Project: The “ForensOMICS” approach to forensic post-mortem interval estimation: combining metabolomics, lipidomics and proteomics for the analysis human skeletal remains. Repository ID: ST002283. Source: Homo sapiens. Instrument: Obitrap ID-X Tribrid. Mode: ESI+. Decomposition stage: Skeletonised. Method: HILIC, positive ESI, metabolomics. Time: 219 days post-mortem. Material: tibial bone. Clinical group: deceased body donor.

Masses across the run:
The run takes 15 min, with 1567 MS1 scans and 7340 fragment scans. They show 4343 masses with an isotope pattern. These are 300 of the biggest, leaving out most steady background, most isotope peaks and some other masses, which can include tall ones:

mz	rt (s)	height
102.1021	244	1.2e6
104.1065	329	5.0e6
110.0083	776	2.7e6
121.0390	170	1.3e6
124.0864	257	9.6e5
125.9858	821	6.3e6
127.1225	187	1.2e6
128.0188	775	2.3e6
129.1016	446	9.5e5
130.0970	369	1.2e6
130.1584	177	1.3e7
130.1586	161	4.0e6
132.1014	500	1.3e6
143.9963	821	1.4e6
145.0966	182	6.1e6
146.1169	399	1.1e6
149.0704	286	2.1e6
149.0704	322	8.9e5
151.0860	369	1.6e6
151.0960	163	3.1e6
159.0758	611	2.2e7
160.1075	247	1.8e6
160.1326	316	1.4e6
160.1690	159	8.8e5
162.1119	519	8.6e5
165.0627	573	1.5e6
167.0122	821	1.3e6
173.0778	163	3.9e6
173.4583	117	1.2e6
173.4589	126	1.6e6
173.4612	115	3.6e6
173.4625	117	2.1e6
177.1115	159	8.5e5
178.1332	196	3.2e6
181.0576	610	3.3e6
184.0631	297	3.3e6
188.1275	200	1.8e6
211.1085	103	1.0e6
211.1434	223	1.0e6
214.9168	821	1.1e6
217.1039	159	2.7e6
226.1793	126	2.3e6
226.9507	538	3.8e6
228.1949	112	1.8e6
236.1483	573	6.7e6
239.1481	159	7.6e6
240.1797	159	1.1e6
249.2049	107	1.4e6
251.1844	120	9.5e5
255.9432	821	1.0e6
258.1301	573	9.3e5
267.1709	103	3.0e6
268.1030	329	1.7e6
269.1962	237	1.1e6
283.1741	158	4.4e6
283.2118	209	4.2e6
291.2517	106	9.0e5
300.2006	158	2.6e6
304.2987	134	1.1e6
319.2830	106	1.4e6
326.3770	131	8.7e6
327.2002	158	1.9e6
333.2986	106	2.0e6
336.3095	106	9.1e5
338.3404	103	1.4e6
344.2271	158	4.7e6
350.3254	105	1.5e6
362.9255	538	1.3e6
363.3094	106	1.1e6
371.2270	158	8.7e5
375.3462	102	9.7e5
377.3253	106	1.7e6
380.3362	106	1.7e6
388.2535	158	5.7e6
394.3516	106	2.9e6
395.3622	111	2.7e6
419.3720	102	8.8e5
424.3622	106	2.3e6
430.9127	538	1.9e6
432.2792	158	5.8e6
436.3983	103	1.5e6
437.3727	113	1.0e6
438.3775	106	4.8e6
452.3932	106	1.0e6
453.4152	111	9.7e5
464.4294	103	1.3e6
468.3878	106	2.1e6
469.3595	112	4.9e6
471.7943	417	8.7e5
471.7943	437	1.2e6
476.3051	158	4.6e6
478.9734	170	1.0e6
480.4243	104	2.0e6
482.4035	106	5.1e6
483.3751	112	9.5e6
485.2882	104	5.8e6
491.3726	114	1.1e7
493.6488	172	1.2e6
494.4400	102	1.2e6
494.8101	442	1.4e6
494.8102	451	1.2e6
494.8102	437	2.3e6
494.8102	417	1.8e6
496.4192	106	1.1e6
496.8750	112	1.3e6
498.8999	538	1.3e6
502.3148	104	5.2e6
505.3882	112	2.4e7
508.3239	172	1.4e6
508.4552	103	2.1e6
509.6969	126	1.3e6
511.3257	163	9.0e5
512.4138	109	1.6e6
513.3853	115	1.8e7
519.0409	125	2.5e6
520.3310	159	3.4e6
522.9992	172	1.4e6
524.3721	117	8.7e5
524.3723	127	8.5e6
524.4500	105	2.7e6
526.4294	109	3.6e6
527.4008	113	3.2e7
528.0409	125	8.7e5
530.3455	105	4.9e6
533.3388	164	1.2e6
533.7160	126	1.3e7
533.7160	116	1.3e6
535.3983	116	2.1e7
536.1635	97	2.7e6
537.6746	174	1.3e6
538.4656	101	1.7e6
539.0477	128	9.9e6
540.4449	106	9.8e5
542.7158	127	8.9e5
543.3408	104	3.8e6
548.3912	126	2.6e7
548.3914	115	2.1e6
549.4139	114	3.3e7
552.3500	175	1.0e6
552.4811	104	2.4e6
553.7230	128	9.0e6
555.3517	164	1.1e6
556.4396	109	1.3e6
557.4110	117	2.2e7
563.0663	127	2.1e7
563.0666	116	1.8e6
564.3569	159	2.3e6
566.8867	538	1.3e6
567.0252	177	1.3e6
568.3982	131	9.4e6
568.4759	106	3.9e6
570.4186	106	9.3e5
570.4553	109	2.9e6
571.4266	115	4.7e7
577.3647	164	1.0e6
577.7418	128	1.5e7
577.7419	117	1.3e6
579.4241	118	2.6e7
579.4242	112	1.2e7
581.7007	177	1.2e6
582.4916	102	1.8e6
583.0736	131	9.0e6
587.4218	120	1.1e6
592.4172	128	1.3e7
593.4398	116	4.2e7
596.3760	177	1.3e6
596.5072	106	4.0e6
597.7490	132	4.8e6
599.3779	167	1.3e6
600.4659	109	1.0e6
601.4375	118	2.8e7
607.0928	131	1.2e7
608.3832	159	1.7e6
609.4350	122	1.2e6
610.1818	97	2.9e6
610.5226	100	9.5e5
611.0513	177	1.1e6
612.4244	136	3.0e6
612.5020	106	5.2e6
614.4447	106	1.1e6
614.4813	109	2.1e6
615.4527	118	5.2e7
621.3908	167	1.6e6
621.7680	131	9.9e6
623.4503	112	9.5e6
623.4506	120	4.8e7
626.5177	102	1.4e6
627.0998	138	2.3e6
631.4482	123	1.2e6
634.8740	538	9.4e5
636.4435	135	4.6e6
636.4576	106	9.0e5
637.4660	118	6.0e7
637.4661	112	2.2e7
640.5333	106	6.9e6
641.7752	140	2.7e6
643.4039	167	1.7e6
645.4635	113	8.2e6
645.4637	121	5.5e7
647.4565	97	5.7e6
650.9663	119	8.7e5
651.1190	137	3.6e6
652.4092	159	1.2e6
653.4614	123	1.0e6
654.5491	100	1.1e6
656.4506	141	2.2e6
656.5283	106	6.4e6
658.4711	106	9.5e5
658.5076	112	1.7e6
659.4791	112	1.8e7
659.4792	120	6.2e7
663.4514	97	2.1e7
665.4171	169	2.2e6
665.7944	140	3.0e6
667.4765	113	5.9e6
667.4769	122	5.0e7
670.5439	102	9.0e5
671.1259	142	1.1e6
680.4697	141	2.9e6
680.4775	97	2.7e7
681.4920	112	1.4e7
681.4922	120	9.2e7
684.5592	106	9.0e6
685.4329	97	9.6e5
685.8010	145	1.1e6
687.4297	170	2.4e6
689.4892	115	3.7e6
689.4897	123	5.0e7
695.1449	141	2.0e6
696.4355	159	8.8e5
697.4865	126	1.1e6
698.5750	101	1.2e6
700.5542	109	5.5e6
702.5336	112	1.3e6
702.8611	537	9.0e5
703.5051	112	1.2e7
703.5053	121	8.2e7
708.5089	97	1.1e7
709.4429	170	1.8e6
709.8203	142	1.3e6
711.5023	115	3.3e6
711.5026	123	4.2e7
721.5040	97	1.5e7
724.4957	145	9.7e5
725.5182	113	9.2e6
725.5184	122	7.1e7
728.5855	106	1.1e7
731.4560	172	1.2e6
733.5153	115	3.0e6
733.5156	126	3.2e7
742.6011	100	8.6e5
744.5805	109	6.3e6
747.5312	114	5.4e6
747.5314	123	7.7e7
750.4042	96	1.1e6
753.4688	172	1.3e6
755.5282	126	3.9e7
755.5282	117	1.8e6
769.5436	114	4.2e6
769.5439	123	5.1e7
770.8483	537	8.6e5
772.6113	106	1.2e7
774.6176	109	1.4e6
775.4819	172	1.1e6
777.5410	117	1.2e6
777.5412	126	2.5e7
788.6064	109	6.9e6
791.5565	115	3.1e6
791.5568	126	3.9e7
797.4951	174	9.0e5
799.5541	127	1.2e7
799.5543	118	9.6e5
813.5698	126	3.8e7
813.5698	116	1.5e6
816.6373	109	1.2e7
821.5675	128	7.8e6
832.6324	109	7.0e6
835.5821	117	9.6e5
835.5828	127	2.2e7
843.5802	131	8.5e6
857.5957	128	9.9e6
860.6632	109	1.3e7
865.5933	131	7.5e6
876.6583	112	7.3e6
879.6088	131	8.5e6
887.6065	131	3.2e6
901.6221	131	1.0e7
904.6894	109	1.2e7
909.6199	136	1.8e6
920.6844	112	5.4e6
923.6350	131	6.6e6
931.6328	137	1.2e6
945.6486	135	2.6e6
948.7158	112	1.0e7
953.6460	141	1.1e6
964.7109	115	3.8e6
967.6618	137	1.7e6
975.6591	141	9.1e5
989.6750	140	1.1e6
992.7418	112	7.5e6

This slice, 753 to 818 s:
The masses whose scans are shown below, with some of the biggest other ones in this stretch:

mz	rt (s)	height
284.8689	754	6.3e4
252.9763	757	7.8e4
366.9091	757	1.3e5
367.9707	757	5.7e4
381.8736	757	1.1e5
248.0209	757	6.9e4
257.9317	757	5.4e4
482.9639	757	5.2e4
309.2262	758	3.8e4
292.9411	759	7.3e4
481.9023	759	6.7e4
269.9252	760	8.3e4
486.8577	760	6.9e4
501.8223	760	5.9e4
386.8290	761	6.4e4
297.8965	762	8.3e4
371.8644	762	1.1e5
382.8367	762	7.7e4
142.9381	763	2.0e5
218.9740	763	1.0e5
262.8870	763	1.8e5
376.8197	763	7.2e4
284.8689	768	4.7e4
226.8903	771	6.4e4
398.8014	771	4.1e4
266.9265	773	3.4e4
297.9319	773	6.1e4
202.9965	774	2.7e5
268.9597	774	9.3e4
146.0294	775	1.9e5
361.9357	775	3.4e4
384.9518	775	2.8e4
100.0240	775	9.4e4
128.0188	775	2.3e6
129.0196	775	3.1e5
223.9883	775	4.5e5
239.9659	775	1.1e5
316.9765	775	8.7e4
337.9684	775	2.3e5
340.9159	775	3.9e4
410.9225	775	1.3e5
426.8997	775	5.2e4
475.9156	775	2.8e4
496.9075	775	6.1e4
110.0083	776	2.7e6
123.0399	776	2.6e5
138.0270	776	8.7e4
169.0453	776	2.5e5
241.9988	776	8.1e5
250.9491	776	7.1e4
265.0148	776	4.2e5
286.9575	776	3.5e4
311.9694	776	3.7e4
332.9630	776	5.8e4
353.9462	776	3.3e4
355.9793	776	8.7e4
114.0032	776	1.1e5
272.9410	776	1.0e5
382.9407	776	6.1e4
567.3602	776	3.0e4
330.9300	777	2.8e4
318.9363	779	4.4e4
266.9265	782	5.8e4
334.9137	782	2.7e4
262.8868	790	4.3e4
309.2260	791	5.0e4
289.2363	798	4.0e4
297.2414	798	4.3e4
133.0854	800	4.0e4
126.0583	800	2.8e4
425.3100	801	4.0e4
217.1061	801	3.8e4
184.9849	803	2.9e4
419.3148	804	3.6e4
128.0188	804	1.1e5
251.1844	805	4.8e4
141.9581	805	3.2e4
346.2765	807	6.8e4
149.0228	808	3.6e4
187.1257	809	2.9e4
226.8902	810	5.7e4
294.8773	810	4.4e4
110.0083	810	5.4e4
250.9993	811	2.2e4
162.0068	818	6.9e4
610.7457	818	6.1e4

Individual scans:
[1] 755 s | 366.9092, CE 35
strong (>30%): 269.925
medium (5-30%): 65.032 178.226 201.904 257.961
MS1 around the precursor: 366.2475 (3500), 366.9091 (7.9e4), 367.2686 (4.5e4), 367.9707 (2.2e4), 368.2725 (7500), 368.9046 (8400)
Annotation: Likely inorganic or metal-containing ion. Confidence 0.65.

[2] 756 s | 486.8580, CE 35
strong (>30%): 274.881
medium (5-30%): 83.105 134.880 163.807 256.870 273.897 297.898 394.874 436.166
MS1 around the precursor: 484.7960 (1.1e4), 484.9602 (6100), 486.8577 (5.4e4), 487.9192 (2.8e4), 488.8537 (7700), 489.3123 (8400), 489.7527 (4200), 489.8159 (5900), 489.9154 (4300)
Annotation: Likely inorganic or metal-containing ion. Confidence 0.80.

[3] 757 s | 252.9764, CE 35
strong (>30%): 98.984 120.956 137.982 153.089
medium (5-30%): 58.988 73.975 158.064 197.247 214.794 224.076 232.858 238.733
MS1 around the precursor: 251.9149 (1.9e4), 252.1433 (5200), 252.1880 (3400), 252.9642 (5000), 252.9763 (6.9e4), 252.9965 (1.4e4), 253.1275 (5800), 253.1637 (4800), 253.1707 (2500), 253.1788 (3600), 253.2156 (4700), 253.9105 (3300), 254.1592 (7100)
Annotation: Likely inorganic or metal-containing ion. Confidence 0.65.

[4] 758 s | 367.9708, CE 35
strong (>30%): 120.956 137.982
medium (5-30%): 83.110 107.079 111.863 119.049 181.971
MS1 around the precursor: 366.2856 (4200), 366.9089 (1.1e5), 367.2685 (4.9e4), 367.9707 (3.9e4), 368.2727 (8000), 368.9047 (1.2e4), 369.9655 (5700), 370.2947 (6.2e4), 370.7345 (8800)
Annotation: Likely inorganic or metal-containing ion. Confidence 0.65.

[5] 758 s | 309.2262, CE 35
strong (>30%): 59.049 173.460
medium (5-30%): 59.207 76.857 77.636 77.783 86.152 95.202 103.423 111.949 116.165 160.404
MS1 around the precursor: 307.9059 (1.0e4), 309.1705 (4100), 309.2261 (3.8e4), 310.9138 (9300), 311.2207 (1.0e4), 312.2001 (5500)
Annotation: The ion is C15H33O6+. This scan alone may not settle the call. Some main peaks are unassigned, so the spectrum may be mixed.

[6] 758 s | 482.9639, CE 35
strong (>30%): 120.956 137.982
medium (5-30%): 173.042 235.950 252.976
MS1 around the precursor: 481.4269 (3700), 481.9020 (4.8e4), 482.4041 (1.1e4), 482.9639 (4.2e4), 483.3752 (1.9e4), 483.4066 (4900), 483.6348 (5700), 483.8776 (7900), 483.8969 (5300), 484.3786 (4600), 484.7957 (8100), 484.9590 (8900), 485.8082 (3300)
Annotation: Likely inorganic or metal-containing ion. Confidence 0.80.

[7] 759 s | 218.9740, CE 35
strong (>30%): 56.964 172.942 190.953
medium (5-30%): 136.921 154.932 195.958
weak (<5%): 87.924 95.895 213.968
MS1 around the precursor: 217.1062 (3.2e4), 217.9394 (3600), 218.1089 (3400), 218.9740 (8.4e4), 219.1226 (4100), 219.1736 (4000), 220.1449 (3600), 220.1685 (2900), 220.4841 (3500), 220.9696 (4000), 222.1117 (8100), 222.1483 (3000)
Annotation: Likely inorganic or metal-containing ion. Confidence 0.80.

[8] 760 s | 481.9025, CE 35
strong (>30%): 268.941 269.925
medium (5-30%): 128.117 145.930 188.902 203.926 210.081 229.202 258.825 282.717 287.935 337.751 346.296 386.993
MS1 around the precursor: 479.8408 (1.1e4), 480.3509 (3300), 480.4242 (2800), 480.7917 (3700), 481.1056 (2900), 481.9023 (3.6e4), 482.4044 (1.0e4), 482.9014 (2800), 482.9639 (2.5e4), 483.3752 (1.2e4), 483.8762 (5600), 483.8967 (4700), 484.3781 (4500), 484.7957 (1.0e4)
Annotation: Likely inorganic or metal-containing ion. Confidence 0.65.

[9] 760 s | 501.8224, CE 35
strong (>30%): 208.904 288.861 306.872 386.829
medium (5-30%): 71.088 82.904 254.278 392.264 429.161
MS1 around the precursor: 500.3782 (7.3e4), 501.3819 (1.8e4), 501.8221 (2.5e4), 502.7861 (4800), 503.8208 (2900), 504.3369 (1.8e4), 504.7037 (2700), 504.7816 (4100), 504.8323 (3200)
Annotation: Likely inorganic or metal-containing ion. Confidence 0.80.

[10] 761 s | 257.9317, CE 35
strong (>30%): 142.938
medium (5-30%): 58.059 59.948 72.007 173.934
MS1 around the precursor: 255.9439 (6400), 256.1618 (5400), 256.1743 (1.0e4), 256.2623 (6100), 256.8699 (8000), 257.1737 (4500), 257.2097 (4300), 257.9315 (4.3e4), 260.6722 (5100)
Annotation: Likely inorganic or metal-containing ion. Confidence 0.65.

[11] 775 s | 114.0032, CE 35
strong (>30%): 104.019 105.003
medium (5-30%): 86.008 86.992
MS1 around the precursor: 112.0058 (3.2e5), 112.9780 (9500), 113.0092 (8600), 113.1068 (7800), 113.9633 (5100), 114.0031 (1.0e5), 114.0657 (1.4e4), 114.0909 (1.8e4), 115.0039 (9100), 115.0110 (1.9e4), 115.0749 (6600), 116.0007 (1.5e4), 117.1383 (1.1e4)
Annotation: Reads as magnesium adduct ion (MgC2H4NO3+). Confidence 0.77.

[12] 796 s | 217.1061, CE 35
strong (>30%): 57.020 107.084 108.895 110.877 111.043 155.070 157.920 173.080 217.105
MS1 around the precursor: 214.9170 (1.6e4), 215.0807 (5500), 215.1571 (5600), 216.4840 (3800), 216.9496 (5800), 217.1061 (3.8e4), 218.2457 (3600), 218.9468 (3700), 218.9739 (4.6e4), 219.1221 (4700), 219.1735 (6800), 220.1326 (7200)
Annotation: Likely formula C10H16O5 ([M+H]+, ion C10H17O5+). This scan alone may not settle the call. Confidence 0.76.

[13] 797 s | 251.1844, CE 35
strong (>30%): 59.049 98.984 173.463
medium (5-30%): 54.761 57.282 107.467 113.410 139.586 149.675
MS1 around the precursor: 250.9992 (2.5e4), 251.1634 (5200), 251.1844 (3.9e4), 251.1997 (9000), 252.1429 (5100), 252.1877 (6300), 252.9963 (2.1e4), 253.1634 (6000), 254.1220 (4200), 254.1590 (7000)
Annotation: The ion is C12H27O5+. This scan alone may not settle the call. Some main peaks are unassigned, so the spectrum may be mixed. The spectrum may be mixed.

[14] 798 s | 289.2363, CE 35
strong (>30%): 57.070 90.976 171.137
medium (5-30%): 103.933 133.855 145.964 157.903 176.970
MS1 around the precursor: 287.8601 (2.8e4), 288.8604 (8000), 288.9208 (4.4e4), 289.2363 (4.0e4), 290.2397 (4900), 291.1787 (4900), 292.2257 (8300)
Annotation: Ion formula probably C16H33O4+. Confidence 0.84. The spectrum may be mixed.

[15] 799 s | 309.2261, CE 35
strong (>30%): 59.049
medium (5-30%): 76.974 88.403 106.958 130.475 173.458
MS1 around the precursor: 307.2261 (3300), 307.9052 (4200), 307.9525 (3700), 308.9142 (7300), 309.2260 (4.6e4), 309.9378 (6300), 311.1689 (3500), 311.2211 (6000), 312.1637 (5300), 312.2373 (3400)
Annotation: Tentatively PPG (5), CC(O)COC(C)COC(C)COC(C)COC(C)CO (C15H32O6, [M+H]+). Some main peaks are unassigned, so the spectrum may be mixed.

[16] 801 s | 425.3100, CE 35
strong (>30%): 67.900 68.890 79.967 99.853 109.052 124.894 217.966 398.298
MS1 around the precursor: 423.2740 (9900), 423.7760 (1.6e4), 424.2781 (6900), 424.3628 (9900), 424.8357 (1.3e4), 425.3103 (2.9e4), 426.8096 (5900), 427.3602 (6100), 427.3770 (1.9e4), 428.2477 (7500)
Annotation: Ion formula probably C21H45O8+. This scan alone may not settle the call. Some main peaks are unassigned, so the spectrum may be mixed.

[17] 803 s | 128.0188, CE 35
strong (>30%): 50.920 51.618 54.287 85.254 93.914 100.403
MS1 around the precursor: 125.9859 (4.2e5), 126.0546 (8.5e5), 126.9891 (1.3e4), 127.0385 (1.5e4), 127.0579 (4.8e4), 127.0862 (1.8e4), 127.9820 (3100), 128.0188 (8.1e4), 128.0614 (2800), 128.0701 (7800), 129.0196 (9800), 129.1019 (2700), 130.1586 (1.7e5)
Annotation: Likely inorganic or metal-containing ion. This scan alone may not settle the call. Confidence 0.78.

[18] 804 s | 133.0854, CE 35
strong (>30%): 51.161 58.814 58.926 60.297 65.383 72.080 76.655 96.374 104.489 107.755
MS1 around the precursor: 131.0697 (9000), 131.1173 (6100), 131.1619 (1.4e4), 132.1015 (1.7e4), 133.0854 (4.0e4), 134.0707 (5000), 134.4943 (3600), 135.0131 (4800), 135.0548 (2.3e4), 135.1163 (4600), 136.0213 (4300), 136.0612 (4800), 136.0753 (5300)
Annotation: The ion is C6H13O3+. This scan alone may not settle the call. Some main peaks are unassigned, so the spectrum may be mixed.

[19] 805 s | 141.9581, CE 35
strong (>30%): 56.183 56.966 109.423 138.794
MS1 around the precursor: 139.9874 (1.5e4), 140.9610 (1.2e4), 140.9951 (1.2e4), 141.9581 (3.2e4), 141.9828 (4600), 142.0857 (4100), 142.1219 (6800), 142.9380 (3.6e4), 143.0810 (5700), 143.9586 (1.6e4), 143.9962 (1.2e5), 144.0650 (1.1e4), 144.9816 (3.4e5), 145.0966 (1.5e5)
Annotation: Likely inorganic or metal-containing ion. This scan alone may not settle the call. Confidence 0.78.

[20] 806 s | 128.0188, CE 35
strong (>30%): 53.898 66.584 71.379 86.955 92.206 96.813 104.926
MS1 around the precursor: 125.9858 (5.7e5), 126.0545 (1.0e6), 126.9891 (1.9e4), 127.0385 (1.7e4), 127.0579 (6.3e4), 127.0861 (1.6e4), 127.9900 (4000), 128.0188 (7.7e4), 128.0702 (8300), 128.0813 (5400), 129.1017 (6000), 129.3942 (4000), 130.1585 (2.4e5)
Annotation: Likely inorganic or metal-containing ion. This scan alone may not settle the call. Confidence 0.78.

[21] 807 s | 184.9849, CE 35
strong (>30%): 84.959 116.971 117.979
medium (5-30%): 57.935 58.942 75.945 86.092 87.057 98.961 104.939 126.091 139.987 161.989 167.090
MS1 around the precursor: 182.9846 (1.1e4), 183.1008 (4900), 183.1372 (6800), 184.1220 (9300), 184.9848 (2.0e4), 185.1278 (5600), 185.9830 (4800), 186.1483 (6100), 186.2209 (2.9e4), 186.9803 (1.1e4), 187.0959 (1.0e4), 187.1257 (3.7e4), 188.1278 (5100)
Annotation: Likely inorganic or metal-containing ion. This scan alone may not settle the call. Confidence 0.78.

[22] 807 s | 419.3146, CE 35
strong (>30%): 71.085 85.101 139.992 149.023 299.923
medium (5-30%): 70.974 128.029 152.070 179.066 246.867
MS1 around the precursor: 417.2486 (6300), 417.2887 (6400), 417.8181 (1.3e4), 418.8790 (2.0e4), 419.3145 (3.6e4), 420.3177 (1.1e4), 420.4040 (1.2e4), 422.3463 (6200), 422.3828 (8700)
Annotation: Ion formula probably C26H43O4+. Some main peaks are unassigned, so the spectrum may be mixed.

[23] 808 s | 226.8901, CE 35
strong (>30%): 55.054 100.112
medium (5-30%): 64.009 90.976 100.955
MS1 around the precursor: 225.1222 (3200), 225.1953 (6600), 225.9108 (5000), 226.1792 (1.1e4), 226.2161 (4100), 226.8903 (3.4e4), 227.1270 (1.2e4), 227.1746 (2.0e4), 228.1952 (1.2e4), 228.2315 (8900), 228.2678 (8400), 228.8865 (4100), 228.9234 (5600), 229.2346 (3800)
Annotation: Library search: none. Formula: undetermined.

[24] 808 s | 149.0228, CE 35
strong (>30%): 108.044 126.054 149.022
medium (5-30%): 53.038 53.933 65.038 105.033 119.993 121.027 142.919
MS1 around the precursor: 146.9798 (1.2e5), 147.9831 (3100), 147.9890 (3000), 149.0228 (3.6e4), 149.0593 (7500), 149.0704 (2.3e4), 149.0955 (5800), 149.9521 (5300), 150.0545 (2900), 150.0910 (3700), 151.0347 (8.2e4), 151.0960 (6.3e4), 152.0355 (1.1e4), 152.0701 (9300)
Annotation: The ion is C8H5O3+.

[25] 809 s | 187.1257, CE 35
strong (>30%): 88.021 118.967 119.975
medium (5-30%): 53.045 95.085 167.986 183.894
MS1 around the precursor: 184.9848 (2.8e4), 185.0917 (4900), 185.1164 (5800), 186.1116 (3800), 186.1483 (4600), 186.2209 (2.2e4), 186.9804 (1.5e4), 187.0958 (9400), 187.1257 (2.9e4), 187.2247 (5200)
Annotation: The ion is C9H19N2S+. This scan alone may not settle the call. Some main peaks are unassigned, so the spectrum may be mixed. The spectrum may be mixed.

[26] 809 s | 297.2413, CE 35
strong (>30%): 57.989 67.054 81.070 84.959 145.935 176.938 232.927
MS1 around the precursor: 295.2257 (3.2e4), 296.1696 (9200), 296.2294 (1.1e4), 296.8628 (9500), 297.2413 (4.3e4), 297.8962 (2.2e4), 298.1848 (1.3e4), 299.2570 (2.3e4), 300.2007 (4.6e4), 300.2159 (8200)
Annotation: Ion formula probably C18H33O3+. Some main peaks are unassigned, so the spectrum may be mixed.

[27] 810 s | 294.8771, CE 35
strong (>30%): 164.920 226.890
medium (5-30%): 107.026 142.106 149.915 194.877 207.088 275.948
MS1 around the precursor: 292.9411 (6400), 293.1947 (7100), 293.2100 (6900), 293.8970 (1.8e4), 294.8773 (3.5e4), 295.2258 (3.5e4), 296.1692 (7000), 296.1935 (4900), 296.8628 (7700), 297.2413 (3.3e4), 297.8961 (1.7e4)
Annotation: Likely inorganic or metal-containing ion. Confidence 0.65.

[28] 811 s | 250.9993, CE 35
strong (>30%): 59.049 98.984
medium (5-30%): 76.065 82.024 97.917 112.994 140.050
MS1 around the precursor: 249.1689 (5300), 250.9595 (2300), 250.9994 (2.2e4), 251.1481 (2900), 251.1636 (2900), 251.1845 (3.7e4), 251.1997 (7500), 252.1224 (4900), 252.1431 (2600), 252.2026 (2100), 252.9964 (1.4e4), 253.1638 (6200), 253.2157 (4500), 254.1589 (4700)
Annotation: Tentatively Bis-(1-chloro-2-propyl) phosphate, CC(CCl)OP(=O)(O)OC(C)CCl (C6H13Cl2O4P, [M+H]+). This scan alone may not settle the call. Confidence 0.66. The spectrum may be mixed.
Possible structures for C6H13Cl2O4P [M+H]+ (probability):
- Bis-(1-chloro-2-propyl) phosphate, CC(CCl)OP(=O)(O)OC(C)CCl: 66%
- not listed: 34%

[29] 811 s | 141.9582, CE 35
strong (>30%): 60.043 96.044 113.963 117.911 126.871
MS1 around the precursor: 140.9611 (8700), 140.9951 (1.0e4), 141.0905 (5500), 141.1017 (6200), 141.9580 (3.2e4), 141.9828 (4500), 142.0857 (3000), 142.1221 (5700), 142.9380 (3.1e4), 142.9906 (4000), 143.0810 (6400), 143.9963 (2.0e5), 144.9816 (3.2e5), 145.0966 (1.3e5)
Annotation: Likely inorganic or metal-containing ion. Confidence 0.65.

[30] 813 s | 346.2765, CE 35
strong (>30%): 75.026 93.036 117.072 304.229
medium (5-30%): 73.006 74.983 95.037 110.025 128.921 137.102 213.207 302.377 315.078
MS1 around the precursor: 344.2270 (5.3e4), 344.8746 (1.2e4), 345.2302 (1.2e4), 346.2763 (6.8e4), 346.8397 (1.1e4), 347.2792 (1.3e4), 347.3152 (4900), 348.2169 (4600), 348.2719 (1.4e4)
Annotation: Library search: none. Candidate ion formulas, none certain: C19H40NO2S+, score 0.26. Mass differences fit C3H6 to 304.229.

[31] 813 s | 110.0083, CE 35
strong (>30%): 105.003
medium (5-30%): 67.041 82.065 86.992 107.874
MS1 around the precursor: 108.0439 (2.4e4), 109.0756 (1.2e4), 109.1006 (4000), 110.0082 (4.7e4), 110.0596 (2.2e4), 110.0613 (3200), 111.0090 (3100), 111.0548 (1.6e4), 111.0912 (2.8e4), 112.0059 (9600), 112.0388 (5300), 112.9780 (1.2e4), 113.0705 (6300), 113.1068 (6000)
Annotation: Reads as magnesium adduct ion (MgC3H4NO2+). Confidence 0.61.

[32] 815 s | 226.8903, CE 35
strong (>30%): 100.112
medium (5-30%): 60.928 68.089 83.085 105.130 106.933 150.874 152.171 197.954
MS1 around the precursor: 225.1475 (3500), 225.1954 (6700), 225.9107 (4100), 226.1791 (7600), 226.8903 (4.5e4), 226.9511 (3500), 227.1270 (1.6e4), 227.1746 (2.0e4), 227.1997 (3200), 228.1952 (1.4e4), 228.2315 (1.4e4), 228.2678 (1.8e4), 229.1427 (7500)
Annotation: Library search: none. Formula: undetermined. The spectrum may be mixed.

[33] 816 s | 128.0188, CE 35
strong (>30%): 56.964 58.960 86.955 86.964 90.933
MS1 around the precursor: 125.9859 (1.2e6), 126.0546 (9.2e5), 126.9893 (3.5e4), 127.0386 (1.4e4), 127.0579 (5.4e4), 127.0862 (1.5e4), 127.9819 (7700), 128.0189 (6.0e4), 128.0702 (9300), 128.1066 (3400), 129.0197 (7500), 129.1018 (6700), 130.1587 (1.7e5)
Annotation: Likely inorganic or metal-containing ion. Confidence 0.80.

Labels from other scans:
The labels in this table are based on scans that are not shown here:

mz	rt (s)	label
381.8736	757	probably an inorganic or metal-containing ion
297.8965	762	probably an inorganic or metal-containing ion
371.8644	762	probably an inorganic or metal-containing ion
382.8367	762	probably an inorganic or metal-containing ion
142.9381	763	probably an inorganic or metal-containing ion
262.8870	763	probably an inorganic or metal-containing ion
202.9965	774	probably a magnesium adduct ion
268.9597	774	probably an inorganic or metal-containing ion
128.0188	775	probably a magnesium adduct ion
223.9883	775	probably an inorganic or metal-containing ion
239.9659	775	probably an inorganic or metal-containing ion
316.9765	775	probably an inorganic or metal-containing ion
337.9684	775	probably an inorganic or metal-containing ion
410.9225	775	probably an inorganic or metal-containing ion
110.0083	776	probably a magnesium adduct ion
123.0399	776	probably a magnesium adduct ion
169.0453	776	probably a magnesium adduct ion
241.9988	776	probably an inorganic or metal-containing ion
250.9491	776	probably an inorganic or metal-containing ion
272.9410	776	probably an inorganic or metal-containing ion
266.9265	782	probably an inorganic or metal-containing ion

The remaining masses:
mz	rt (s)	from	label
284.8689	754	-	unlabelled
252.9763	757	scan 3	probably an inorganic or metal-containing ion
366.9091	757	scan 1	probably an inorganic or metal-containing ion
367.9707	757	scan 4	probably an inorganic or metal-containing ion
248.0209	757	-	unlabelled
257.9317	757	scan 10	probably an inorganic or metal-containing ion
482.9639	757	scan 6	probably an inorganic or metal-containing ion
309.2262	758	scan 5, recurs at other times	probably C15H33O6+ (the spectrum may be mixed) (perhaps background, or a peak's tail)
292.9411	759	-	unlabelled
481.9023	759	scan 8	probably an inorganic or metal-containing ion
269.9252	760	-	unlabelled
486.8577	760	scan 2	probably an inorganic or metal-containing ion
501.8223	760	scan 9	probably an inorganic or metal-containing ion
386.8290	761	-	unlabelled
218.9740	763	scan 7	probably an inorganic or metal-containing ion
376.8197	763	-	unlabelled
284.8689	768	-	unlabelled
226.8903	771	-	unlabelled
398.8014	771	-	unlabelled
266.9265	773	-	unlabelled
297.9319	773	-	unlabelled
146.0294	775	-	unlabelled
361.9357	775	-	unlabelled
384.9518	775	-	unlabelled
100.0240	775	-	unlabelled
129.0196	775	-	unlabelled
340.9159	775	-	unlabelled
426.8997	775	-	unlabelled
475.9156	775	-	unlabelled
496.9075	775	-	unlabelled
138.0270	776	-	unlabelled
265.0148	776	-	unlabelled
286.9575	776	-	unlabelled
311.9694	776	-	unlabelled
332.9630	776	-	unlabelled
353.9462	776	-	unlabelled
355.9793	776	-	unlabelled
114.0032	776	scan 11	probably a magnesium adduct ion
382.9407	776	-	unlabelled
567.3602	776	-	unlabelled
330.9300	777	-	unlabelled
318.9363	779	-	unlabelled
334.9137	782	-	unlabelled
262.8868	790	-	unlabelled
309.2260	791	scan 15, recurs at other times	tentatively PPG (5), C15H32O6 [M+H]+ (the spectrum may be mixed), usually a lab contaminant (perhaps background, or a peak's tail)
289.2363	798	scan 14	tentatively C16H33O4+ (the spectrum may be mixed)
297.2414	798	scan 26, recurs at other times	tentatively C18H33O3+ (the spectrum may be mixed) (perhaps background, or a peak's tail)
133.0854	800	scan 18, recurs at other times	probably C6H13O3+ (the spectrum may be mixed) (perhaps background, or a peak's tail)
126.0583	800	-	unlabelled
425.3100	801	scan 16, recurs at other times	tentatively C21H45O8+ (the spectrum may be mixed) (perhaps background, or a peak's tail)
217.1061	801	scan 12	probably C10H16O5 [M+H]+
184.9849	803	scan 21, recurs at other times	probably an inorganic or metal-containing ion (perhaps background, or a peak's tail)
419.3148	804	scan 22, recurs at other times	tentatively C26H43O4+ (the spectrum may be mixed) (perhaps background, or a peak's tail)
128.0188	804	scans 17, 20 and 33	probably an inorganic or metal-containing ion
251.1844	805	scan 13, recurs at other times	probably C12H27O5+ (the spectrum may be mixed) (perhaps background, or a peak's tail)
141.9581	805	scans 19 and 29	probably an inorganic or metal-containing ion
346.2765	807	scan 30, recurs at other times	unlabelled (perhaps background, or a peak's tail)
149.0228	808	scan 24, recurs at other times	probably C8H5O3+ (perhaps background, or a peak's tail)
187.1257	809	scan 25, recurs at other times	probably C9H19N2S+ (the spectrum may be mixed) (perhaps background, or a peak's tail)
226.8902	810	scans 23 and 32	unlabelled
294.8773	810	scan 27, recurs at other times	probably an inorganic or metal-containing ion (perhaps background, or a peak's tail)
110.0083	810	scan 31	probably a magnesium adduct ion
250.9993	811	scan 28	tentatively Bis-(1-chloro-2-propyl) phosphate, C6H13Cl2O4P [M+H]+ (the spectrum may be mixed), usually a lab contaminant
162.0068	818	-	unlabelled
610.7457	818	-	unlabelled